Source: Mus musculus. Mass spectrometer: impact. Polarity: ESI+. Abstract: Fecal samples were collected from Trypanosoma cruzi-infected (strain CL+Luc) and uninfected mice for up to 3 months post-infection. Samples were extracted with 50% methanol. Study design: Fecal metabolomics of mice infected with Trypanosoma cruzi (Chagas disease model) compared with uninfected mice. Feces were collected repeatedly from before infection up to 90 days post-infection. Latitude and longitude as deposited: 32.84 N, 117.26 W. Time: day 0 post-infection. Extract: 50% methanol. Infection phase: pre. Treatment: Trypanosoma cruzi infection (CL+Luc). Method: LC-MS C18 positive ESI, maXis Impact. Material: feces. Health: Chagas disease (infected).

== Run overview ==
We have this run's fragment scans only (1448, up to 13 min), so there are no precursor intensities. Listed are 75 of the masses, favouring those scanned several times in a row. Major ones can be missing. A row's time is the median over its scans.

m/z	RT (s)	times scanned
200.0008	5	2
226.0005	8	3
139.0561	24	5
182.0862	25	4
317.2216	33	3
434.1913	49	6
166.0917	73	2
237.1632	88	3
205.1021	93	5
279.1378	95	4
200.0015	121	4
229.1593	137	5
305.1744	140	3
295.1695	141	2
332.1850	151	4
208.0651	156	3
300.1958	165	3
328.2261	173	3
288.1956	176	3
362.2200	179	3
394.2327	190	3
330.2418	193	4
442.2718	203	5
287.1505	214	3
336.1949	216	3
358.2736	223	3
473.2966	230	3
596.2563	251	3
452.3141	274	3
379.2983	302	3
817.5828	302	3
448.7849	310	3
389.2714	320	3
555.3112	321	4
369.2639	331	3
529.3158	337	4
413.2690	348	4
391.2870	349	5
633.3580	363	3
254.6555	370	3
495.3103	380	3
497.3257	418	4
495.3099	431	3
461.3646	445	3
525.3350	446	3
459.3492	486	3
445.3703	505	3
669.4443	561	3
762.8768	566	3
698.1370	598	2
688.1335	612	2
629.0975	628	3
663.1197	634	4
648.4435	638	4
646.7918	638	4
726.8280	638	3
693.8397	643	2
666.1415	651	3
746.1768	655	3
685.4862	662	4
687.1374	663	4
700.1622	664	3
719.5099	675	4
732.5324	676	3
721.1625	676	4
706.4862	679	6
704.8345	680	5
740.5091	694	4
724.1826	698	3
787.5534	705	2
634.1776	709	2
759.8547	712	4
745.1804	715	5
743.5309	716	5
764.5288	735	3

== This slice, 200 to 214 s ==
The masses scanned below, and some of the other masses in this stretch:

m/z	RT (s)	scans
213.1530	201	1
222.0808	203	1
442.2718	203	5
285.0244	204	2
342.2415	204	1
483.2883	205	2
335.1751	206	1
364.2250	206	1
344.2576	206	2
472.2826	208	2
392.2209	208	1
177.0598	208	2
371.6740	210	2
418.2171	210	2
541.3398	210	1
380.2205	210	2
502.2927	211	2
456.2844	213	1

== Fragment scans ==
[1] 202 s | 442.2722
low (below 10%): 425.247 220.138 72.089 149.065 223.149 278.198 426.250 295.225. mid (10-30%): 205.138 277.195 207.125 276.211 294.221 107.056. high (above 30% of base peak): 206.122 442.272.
Tentative composition C25H36N3O4+. A better scan would help confirm this. Much of the strong signal is not assigned to this ion.

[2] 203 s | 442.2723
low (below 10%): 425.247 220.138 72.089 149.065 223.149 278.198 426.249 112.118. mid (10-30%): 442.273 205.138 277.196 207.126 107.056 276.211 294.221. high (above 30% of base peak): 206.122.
Tentative composition C25H36N3O4+. A better scan would help confirm this. Much of the strong signal is not assigned to this ion.

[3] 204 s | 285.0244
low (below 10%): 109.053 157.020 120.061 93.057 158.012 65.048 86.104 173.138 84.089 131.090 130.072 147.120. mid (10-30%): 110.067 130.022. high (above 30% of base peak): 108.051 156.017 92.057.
Tentative composition C10H10ClN4O2S+. A better scan would help confirm this. Much of the strong signal is not assigned to this ion.

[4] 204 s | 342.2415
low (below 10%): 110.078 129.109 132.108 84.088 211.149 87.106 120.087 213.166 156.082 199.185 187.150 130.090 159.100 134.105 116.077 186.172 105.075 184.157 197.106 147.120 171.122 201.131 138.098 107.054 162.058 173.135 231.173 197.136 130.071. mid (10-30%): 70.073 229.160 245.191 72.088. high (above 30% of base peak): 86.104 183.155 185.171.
Ion C17H32N3O4+, likely [M+H]+ of C17H31N3O4; structure open. Much of the strong signal is not assigned to this ion.

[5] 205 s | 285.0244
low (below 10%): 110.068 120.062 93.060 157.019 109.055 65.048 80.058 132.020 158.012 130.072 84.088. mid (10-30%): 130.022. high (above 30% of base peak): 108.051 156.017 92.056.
Tentative composition C10H10ClN4O2S+. A better scan would help confirm this. Much of the strong signal is not assigned to this ion.

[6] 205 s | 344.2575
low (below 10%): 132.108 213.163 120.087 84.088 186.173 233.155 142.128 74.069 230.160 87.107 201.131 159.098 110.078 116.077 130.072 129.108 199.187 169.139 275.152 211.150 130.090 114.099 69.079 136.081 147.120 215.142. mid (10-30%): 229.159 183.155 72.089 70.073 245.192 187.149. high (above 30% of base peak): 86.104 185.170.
Ion C17H34N3O4+, likely [M+H]+ of C17H33N3O4; structure open. Much of the strong signal is not assigned to this ion.

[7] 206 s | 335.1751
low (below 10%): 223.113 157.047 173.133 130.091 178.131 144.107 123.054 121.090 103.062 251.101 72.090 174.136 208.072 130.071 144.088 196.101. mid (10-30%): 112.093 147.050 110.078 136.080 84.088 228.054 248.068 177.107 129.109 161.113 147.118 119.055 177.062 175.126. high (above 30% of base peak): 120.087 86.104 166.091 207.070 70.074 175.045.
Tentative composition C16H23N4O4+. A better scan would help confirm this. Much of the strong signal is not assigned to this ion.

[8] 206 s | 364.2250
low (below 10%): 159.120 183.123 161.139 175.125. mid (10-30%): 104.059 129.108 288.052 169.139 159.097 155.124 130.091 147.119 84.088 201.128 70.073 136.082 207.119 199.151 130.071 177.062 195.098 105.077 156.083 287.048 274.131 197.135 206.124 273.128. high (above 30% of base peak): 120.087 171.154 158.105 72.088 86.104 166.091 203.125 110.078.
Comes out with scan 4, and the two masses fit one molecule, C17H31N3O4, as [M+H]+ there and [M+Na]+ here. That would make the ion C17H31N3NaO4+.

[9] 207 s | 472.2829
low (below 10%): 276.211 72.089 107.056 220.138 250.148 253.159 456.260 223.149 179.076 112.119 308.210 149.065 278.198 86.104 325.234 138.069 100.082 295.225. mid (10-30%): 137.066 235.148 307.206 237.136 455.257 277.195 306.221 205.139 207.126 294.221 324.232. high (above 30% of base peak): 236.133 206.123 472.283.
Tentative composition C26H38N3O5+.
Peaks: 223.149 C17H19+ | 235.148 C18H19+ | 455.257 C26H35N2O5+ | 472.283 C26H38N3O5+ precursor
Ranked candidates for C26H37N3O5 [M+H]+: COc1cc(CCC(=O)NCCCN(CCCCN)C(=O)CCc2ccc(O)cc2)ccc1O (in silico) (7%) | COc1cc(CCC(=O)NCCCCNCCCNC(=O)CCc2ccc(O)cc2)ccc1O (in silico) (3%) | other (90%)

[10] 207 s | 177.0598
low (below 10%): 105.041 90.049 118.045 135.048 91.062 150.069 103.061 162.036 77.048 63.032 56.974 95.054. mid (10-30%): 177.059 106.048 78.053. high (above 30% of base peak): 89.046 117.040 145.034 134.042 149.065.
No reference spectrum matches. Formula: undetermined. Precursor loses CO to 149.065, CH4O to 145.034, C2H4O2 to 117.040.

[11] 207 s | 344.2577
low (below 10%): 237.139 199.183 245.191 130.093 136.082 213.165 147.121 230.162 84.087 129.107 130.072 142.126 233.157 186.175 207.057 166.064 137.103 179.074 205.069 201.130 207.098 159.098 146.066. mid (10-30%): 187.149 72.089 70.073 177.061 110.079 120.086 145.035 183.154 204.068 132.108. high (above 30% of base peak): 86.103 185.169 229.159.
Tentative composition C17H34N3O4+. A better scan would help confirm this. Much of the strong signal is not assigned to this ion.

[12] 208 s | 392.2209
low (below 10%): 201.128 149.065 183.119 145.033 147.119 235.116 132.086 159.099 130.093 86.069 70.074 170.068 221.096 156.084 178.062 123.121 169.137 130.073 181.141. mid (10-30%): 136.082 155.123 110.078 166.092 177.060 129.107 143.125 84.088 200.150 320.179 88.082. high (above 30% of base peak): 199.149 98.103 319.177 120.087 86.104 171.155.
Tentative composition C20H30N3O5+. A better scan would help confirm this. Much of the strong signal is not assigned to this ion.

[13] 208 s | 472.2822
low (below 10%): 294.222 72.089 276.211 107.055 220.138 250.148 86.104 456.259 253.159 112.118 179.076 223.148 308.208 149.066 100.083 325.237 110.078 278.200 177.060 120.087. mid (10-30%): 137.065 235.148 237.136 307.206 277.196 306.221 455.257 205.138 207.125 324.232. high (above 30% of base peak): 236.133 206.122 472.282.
Tentative composition C26H38N3O5+.
Peaks: 223.148 C17H19+ | 235.148 C18H19+ | 253.159 C18H21O+ | 277.196 C21H25+ | 455.257 C26H35N2O5+ | 472.282 C26H38N3O5+ precursor
Ranked candidates for C26H37N3O5 [M+H]+: COc1cc(CCC(=O)NCCCN(CCCCN)C(=O)CCc2ccc(O)cc2)ccc1O (in silico) (7%) | COc1cc(CCC(=O)NCCCCNCCCNC(=O)CCc2ccc(O)cc2)ccc1O (in silico) (3%) | other (90%)

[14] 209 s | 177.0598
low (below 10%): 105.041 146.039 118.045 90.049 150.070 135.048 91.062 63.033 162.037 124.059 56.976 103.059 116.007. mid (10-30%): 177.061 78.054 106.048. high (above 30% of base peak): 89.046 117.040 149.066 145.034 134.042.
Tentative composition C7H13O3S+. A better scan would help confirm this. Much of the strong signal is not assigned to this ion.

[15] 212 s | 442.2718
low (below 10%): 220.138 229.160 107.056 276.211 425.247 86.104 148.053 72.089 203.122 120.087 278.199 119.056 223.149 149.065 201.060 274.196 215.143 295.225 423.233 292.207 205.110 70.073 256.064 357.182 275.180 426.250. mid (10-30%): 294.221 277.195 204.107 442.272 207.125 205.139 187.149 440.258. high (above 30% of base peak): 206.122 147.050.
Composition C25H36N3O4+; not identified further. A better scan would help confirm this. Much of the strong signal is not assigned to this ion.

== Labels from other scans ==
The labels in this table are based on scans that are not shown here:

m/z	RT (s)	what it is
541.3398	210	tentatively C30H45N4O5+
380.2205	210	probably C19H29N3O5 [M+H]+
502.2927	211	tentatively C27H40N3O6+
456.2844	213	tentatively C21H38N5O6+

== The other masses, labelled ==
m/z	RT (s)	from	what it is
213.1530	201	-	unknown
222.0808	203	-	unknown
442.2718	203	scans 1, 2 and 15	tentatively C25H36N3O4+ (the spectrum may be mixed)
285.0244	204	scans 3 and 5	tentatively C10H10ClN4O2S+ (the spectrum may be mixed)
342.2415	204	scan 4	probably C17H31N3O4 [M+H]+ (the spectrum may be mixed)
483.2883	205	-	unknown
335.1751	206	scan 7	tentatively C16H23N4O4+ (the spectrum may be mixed)
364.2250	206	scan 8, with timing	probably [M+Na]+ of the molecule that gives 342.2415 (C17H31N3O4)
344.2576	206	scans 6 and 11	probably C17H33N3O4 [M+H]+ (the spectrum may be mixed)
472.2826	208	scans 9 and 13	tentatively C26H38N3O5+
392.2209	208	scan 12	tentatively C20H30N3O5+ (the spectrum may be mixed)
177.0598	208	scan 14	tentatively C7H13O3S+ (the spectrum may be mixed)
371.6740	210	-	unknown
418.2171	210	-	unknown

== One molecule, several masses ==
- At 204 s, 2 masses probably come from one molecule, C17H31N3O4: 342.2415 [M+H]+ and 364.2250 [M+Na]+.